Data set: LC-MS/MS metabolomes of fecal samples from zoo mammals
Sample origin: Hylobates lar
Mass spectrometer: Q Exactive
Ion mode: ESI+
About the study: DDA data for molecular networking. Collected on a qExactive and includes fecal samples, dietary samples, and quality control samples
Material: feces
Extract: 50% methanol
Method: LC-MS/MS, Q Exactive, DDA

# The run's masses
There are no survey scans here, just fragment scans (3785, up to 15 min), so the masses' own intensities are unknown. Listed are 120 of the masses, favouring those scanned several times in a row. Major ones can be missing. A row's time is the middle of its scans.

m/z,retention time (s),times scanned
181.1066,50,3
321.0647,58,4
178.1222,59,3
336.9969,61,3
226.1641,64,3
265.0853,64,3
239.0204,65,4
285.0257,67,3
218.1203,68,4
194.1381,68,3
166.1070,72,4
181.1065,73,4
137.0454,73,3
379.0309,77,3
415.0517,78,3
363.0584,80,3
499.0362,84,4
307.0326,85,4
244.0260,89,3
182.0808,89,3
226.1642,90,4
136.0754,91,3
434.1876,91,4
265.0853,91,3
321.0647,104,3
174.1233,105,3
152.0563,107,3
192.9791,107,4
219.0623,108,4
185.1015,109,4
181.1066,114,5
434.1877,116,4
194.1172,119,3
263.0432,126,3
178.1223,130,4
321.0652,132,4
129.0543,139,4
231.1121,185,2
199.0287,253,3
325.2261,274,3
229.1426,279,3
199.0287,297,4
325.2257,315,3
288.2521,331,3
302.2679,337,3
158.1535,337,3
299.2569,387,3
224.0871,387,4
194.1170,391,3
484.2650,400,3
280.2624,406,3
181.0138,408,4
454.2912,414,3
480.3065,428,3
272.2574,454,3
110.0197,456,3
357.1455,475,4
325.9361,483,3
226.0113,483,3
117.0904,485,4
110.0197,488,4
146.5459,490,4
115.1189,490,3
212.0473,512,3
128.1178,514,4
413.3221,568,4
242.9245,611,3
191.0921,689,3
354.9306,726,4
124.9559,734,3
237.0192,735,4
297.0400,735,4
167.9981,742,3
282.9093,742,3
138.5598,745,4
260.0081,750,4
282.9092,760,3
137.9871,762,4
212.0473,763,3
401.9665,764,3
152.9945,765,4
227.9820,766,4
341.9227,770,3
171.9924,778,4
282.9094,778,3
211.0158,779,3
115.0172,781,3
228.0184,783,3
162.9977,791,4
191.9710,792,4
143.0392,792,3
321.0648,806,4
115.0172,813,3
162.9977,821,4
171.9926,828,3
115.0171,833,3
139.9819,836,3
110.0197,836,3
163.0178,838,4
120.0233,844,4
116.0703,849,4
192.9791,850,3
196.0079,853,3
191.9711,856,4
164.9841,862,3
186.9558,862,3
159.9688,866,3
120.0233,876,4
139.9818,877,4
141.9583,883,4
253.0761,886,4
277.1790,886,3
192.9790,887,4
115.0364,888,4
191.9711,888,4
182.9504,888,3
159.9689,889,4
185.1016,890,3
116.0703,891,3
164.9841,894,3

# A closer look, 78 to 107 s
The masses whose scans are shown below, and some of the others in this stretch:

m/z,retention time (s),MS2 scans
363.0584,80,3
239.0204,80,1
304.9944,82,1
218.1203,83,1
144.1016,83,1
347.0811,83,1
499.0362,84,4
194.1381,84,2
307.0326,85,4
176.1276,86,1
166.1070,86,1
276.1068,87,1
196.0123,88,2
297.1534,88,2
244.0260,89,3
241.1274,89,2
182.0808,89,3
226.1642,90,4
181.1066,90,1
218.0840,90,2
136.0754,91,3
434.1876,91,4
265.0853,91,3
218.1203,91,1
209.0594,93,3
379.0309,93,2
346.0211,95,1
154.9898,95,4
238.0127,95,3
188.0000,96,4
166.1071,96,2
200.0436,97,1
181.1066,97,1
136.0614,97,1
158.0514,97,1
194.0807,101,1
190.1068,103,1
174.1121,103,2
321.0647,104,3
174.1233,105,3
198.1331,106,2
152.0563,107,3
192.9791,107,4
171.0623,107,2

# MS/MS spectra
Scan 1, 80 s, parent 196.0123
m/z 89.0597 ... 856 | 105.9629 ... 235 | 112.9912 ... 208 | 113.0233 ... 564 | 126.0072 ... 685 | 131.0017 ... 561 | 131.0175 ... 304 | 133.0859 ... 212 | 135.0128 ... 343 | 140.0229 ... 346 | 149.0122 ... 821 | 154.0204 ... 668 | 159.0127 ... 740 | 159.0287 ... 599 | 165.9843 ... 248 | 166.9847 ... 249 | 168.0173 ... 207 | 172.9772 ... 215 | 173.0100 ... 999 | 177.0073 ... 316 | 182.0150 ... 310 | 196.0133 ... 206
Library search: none. No formula scored well. Precursor loses CO to 168.0173.

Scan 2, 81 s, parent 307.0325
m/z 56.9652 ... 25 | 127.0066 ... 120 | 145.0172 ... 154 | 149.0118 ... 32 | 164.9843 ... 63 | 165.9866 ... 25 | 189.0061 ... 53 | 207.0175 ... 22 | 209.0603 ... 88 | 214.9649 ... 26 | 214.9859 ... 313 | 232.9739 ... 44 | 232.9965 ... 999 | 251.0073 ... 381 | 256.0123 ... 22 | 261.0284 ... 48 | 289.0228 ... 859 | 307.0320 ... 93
Reads as metal adduct ion.

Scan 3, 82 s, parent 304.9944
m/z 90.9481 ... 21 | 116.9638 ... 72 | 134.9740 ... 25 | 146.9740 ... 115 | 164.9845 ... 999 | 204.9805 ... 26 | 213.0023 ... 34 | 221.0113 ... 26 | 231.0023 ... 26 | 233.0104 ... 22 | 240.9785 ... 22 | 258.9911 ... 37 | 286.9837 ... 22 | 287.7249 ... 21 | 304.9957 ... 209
Reads as inorganic or metal-containing ion.

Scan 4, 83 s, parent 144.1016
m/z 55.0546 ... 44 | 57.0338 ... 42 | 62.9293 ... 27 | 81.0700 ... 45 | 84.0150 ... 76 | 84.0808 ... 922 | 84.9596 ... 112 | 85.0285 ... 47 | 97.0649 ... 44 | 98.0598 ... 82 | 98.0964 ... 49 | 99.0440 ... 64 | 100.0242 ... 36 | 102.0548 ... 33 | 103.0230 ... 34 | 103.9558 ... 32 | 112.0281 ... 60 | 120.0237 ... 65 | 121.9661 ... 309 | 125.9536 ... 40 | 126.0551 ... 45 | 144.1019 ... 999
The ion is C7H14NO2+.
Peaks:
- m/z 55.0546 C4H7+ loss of C3H7NO2
- m/z 57.0338 C3H5O+ loss of C4H9NO
- m/z 81.0700 C6H9+ loss of CH5NO2
- m/z 84.0808 C5H10N+ loss of C2H4O2
- m/z 85.0285 C4H5O2+ loss of C3H9N
- m/z 97.0649 C6H9O+ loss of CH5NO
- m/z 98.0598 C5H8NO+ loss of C2H6O
- m/z 98.0964 C6H12N+ loss of CH2O2
- m/z 99.0440 C5H7O2+ loss of C2H7N
- m/z 144.1019 precursor

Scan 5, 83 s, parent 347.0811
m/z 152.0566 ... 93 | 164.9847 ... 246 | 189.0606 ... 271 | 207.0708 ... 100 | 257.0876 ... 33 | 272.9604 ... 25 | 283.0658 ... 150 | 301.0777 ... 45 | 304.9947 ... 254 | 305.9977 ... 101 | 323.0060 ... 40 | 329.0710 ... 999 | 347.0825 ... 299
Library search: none. Formula candidates: C14H20ClN2O4S+ 0.45. Precursor loses H2O to 329.0710, CH2O2 + H2O to 283.0658.

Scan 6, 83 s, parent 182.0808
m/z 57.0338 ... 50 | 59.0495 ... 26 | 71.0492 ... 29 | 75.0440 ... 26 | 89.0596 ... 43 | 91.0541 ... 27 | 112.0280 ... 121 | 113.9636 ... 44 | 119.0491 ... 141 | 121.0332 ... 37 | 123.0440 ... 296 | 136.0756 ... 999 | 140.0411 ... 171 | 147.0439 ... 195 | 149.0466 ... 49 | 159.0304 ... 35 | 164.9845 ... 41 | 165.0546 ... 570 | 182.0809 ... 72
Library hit: Tyrosine; C9H11NO3; [M+H]+; NC(Cc1ccc(O)cc1)C(=O)O. Belongs to Organic acids and derivatives > Carboxylic acids and derivatives.
Peaks:
- m/z 91.0541 C7H7+ loss of C2H5NO3
- m/z 119.0491 C8H7O+ loss of CH5NO2
- m/z 123.0440 C7H7O2+ loss of C2H5NO
- m/z 136.0756 C8H10NO+ loss of CH2O2
- m/z 147.0439 C9H7O2+ loss of H2O + NH3
- m/z 165.0546 C9H9O3+ loss of NH3
- m/z 182.0809 precursor

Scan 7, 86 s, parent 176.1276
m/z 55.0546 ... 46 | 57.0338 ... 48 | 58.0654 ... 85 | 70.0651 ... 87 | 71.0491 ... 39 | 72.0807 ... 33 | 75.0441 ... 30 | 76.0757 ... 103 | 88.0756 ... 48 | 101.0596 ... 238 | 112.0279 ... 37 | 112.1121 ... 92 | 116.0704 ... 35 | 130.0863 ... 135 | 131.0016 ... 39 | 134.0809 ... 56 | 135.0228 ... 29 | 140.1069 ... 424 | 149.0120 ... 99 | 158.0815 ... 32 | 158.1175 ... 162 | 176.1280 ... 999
C8H18NO3+; most likely C8H17NO3 as [M+H]+. No structure assigned.
Possible structures for C8H17NO3 [M+H]+ (probability):
- 5-(2-hydroxypropylamino)pentanoic acid, CC(O)CNCCCCC(=O)O, p=0.28
- 5-(1-hydroxypropan-2-ylamino)pentanoic acid, CC(CO)NCCCCC(=O)O, p=0.09
- other, p=0.63
Peaks:
- m/z 55.0546 C4H7+ loss of C4H11NO3
- m/z 57.0338 C3H5O+ loss of C5H13NO2
- m/z 58.0654 C3H8N+ loss of C5H10O3
- m/z 70.0651 C4H8N+ loss of C4H10O3
- m/z 71.0491 C4H7O+ loss of C4H11NO2
- m/z 72.0807 C4H10N+ loss of C4H8O3
- m/z 75.0441 C3H7O2+ loss of C5H11NO
- m/z 76.0757 C3H10NO+ loss of C5H8O2
- m/z 88.0756 C4H10NO+ loss of C4H8O2
- m/z 101.0596 C5H9O2+ loss of C3H9NO
- m/z 112.1121 C7H14N+ loss of CH2O2 + H2O
- m/z 116.0704 C5H10NO2+ loss of C3H8O
- m/z 130.0863 C6H12NO2+ loss of C2H6O
- m/z 134.0809 C5H12NO3+ loss of C3H6
- m/z 140.1069 C8H14NO+ loss of 2 H2O
- m/z 158.1175 C8H16NO2+ loss of H2O
- m/z 176.1280 precursor

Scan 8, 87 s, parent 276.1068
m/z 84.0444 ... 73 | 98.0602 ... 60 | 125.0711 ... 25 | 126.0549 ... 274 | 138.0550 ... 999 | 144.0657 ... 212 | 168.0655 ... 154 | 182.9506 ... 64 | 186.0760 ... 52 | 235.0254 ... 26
The ion is C11H18NO7+.
Peaks:
- m/z 84.0444 C4H6NO+ loss of C7H12O6
- m/z 98.0602 C5H8NO+ loss of C6H10O6
- m/z 126.0549 C6H8NO2+ loss of C5H10O5
- m/z 138.0550 C7H8NO2+ loss of C4H10O5
- m/z 144.0657 C6H10NO3+ loss of C5H8O4
- m/z 168.0655 C8H10NO3+ loss of C3H8O4
- m/z 186.0760 C8H12NO4+ loss of C3H6O3

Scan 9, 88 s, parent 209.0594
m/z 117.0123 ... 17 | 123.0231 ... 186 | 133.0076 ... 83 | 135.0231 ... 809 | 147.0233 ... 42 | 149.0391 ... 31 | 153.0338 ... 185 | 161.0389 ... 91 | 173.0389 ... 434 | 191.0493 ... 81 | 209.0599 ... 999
Precursor ion composition C14H9O2+; no structure assigned.

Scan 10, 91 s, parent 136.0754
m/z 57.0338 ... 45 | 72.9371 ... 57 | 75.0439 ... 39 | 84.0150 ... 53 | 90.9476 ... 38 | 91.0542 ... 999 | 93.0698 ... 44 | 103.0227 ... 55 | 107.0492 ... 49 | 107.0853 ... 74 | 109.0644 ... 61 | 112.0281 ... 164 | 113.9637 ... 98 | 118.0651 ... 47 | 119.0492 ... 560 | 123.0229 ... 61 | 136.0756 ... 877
The ion is C8H10NO+. May be an in-source fragment.
Peaks:
- m/z 57.0338 C3H5O+ loss of C5H5N
- m/z 91.0542 C7H7+ loss of CH3NO
- m/z 93.0698 C7H9+ loss of HNCO
- m/z 107.0492 C7H7O+ loss of CH3N
- m/z 109.0644 C7H9O+ loss of HCN
- m/z 118.0651 C8H8N+ loss of H2O
- m/z 119.0492 C8H7O+ loss of NH3
- m/z 136.0756 precursor

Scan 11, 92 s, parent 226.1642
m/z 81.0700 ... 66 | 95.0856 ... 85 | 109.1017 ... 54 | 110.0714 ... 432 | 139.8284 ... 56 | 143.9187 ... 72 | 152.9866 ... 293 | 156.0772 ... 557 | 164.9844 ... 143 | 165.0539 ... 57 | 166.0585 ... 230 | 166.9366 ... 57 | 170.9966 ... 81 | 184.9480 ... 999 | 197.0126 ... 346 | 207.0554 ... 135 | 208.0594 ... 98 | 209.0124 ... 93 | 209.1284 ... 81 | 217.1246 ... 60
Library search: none. No formula scored well. By mass alone: 109.1017 C8H13+, 95.0856 C7H11+, 81.0700 C6H9+.

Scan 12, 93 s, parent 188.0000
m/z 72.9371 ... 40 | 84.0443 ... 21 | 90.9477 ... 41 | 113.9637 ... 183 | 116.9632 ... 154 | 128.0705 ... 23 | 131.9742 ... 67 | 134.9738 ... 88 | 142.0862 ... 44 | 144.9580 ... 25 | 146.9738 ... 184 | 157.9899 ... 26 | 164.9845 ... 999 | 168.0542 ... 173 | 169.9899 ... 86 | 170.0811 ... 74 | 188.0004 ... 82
Reads as inorganic or metal-containing ion.

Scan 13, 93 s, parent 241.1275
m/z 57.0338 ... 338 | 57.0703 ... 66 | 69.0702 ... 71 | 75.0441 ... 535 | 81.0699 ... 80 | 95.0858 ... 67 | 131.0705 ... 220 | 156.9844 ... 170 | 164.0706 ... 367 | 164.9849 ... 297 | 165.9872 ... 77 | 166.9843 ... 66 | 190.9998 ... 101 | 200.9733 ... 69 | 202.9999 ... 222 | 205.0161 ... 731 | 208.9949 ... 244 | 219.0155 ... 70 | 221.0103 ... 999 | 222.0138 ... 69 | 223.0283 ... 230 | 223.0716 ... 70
C9H21O7+; most likely C9H20O7 as [M+H]+. No structure assigned. Some main peaks are unassigned, so the spectrum may be mixed.

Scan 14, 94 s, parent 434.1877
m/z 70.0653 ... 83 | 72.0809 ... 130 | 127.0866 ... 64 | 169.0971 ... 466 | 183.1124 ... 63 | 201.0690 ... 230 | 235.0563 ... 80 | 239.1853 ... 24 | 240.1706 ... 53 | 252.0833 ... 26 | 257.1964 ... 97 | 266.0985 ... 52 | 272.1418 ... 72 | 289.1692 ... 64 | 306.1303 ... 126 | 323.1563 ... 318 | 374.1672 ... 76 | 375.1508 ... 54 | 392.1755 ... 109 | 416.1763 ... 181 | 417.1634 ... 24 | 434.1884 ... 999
C17H32N5O4S2+; most likely C17H31N5O4S2 as [M+H]+. No structure assigned. Class: Carboxylic acids and derivatives.
Peaks:
- m/z 70.0653 C4H8N+
- m/z 72.0809 C4H10N+
- m/z 127.0866 C6H11N2O+
- m/z 169.0971 C8H13N2O2+
- m/z 183.1124 C9H15N2O2+
- m/z 235.0563 C8H15N2O2S2+ loss of C9H17N3O2
- m/z 240.1706 C12H22N3O2+ loss of C5H10N2O2S2
- m/z 257.1964 C12H25N4O2+ loss of C5H7NO2S2
- m/z 266.0985 C9H20N3O2S2+ loss of C8H12N2O2
- m/z 272.1418 C12H22N3O2S+ loss of C5H10N2O2S
- m/z 289.1692 C12H25N4O2S+ loss of C5H7NO2S
- m/z 306.1303 C12H24N3O2S2+ loss of C5H8N2O2
- m/z 323.1563 C12H27N4O2S2+ loss of C5H5NO2
- m/z 374.1672 C15H28N5O2S2+ loss of C2H4O2
- m/z 375.1508 C15H27N4O3S2+ loss of C2H5NO
- m/z 417.1634 C17H29N4O4S2+ loss of NH3
- m/z 434.1884 precursor

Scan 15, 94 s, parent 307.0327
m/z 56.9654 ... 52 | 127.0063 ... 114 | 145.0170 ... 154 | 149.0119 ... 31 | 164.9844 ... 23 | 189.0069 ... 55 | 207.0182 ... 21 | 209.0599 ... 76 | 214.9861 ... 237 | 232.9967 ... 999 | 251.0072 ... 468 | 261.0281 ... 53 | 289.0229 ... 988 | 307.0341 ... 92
Reads as metal adduct ion.

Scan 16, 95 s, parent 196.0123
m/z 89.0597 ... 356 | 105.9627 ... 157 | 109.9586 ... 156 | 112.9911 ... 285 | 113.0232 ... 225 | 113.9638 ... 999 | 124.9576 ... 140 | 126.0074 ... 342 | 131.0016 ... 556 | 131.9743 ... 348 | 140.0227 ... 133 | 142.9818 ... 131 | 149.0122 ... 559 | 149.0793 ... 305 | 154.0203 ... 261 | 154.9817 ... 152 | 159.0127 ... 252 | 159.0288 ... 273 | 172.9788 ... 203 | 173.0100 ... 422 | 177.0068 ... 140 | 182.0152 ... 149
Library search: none. No formula scored well.

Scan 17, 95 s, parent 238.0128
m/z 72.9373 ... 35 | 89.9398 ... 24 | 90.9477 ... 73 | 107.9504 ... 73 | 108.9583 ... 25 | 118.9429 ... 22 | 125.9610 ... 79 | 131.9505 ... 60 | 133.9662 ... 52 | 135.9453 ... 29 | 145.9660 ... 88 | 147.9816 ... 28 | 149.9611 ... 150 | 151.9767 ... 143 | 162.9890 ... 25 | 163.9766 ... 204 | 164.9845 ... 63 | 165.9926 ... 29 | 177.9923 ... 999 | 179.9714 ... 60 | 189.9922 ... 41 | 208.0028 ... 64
Reads as inorganic or metal-containing ion.

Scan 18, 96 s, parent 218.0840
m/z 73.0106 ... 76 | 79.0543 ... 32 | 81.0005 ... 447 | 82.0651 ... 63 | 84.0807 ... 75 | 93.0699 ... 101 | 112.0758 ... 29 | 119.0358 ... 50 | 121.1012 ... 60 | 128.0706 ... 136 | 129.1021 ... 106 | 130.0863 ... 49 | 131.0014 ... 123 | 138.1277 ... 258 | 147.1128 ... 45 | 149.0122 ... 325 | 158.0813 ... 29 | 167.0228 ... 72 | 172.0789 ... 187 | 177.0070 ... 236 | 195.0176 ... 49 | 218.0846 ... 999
C9H16NO3S+; most likely C9H15NO3S as [M+H]+. No structure assigned.
Peaks:
- m/z 73.0106 C3H5S+ loss of C6H11NO3
- m/z 79.0543 C6H7+ loss of C3H9NO3S
- m/z 81.0005 CH5O2S+ loss of C8H11NO
- m/z 82.0651 C5H8N+ loss of C4H8O3S
- m/z 84.0807 C5H10N+ loss of C4H6O3S
- m/z 93.0699 C7H9+ loss of C2H7NO3S
- m/z 112.0758 C6H10NO+ loss of C3H6O2S
- m/z 119.0358 C7H5NO+•
- m/z 121.1012 C9H13+ loss of H3NO3S
- m/z 128.0706 C6H10NO2+ loss of C3H6OS
- m/z 130.0863 C6H12NO2+ loss of C3H4OS
- m/z 138.1277 C9H16N+ loss of SO3
- m/z 158.0813 C7H12NO3+ loss of C2H4S
- m/z 172.0789 C8H14NOS+ loss of CH2O2
- m/z 218.0846 precursor

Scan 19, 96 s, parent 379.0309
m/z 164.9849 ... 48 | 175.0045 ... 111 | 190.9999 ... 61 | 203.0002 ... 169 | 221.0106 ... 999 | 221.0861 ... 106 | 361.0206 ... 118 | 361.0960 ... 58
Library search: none. Formula candidates: C15H14F2KN2O3S+ 0.13. Precursor loses H2O to 361.0206, C6H8O6 to 203.0002.

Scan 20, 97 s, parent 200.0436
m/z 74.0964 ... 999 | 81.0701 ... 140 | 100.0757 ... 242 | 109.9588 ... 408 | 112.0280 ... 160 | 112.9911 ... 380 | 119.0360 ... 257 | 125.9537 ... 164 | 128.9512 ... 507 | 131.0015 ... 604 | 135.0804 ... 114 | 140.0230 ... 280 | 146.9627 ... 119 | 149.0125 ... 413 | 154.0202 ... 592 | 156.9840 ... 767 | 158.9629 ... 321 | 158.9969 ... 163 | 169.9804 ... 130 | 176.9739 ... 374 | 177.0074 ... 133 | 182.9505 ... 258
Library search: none. No formula scored well. Precursor loses C2H4O2 to 140.0230.

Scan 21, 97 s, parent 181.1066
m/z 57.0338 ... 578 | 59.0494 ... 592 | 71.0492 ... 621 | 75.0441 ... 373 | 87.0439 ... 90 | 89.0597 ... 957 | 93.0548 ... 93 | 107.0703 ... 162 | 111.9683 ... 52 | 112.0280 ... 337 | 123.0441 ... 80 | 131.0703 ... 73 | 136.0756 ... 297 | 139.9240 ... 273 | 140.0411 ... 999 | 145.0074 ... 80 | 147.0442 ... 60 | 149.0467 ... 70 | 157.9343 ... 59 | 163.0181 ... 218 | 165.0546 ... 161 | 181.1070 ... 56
C7H17O5+; most likely C7H16O5 as [M+H]+. No structure assigned.
Possible structures for C7H16O5 [M+H]+ (probability):
- 3-(2-hydroxy-3-methoxypropoxy)propane-1,2-diol, COCC(O)COCC(O)CO, p=0.11
- 3-[(2S)-3-hydroxy-2-methoxypropoxy]propane-1,2-diol, COC(CO)COCC(O)CO, p=0.08
- COCC(CO)OC(CO)CO (in silico), p=0.03
- other, p=0.78
Peaks:
- m/z 57.0338 C3H5O+
- m/z 59.0494 C3H7O+ loss of C4H10O4
- m/z 71.0492 C4H7O+
- m/z 75.0441 C3H7O2+ loss of C4H10O3
- m/z 87.0439 C4H7O2+
- m/z 89.0597 C4H9O2+ loss of C3H8O3
- m/z 93.0548 C3H9O3+ loss of C4H8O2
- m/z 107.0703 C4H11O3+ loss of C3H6O2
- m/z 131.0703 C6H11O3+
- m/z 181.1070 precursor

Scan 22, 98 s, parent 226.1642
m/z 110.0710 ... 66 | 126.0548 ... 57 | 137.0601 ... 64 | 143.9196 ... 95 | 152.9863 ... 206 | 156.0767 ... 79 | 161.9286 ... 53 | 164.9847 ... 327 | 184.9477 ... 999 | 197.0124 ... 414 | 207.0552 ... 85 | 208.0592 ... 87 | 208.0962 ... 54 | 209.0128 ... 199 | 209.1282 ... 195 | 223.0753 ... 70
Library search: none. No formula scored well. By mass alone: 110.0710 C5H8N3+.

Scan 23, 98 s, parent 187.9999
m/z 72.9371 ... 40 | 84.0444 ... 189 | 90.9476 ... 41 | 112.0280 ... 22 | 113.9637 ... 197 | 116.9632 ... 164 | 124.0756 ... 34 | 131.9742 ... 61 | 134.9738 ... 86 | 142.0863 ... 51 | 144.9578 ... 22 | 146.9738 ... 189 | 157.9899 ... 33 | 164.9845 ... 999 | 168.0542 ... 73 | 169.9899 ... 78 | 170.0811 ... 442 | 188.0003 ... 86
Reads as inorganic or metal-containing ion.

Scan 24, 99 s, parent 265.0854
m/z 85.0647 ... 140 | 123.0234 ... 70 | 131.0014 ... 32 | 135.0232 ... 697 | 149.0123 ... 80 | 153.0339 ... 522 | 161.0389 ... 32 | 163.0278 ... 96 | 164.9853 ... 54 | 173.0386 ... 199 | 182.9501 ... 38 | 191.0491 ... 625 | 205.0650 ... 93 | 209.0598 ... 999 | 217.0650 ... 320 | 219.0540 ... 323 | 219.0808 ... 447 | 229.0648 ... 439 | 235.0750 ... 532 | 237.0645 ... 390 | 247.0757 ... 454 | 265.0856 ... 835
Likely calcium adduct ion: CaC12H16N3Na+. This scan alone may not settle the call.

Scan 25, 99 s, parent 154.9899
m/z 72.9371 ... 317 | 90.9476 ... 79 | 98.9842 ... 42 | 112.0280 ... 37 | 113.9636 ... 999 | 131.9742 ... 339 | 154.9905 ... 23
Reads as inorganic or metal-containing ion.

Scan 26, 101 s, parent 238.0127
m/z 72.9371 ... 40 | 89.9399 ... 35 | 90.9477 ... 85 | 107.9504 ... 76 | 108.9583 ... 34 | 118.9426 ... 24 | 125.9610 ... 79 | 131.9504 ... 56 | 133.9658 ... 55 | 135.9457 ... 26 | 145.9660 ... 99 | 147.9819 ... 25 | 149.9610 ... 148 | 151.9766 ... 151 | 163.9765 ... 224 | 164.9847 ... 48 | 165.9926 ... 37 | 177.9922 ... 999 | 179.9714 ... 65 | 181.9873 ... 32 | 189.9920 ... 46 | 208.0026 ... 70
Reads as inorganic or metal-containing ion.

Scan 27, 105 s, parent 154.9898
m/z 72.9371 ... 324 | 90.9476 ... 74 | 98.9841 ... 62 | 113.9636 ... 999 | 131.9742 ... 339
Reads as inorganic or metal-containing ion.

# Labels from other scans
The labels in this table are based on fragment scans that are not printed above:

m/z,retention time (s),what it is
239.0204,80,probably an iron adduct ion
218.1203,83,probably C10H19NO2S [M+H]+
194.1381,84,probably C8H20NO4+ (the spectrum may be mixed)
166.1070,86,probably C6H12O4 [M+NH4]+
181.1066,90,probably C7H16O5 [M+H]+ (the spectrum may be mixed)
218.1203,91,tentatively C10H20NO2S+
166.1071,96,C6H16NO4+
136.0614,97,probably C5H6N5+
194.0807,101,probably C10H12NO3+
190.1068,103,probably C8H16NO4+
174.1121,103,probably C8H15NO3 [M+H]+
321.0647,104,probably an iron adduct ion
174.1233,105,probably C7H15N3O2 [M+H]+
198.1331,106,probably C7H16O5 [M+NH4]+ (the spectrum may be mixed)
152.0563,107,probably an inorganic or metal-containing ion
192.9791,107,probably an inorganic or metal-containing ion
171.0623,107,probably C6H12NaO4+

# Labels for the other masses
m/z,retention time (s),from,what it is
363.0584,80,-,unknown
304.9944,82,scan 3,probably an inorganic or metal-containing ion
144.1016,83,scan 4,C7H14NO2+
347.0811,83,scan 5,unknown
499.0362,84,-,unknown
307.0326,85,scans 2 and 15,probably a metal adduct ion
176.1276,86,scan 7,probably C8H17NO3 [M+H]+
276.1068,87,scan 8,C11H18NO7+
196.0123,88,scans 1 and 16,unknown
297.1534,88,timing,probably [2M+H]+ of the molecule that gives 166.1070 (C6H12O4)
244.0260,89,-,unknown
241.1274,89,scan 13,probably C9H20O7 [M+H]+ (the spectrum may be mixed)
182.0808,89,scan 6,"putatively Tyrosine, C9H11NO3 [M+H]+"
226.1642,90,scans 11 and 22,unknown
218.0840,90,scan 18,probably C9H15NO3S [M+H]+
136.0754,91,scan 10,C8H10NO+
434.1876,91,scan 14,probably C17H31N5O4S2 [M+H]+
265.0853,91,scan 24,probably a calcium adduct ion
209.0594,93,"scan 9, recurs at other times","C14H9O2+ (perhaps background, or a peak's tail)"
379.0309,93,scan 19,unknown
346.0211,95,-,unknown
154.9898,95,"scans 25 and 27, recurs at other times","probably an inorganic or metal-containing ion (perhaps background, or a peak's tail)"
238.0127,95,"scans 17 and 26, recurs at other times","probably an inorganic or metal-containing ion (perhaps background, or a peak's tail)"
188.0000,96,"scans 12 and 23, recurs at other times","probably an inorganic or metal-containing ion (perhaps background, or a peak's tail)"
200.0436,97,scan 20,unknown
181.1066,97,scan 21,probably C7H16O5 [M+H]+
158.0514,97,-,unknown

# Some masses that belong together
- At 86 s, 2 masses probably come from one molecule, C6H12O4: 166.1070 [M+NH4]+ and 297.1534 [2M+H]+.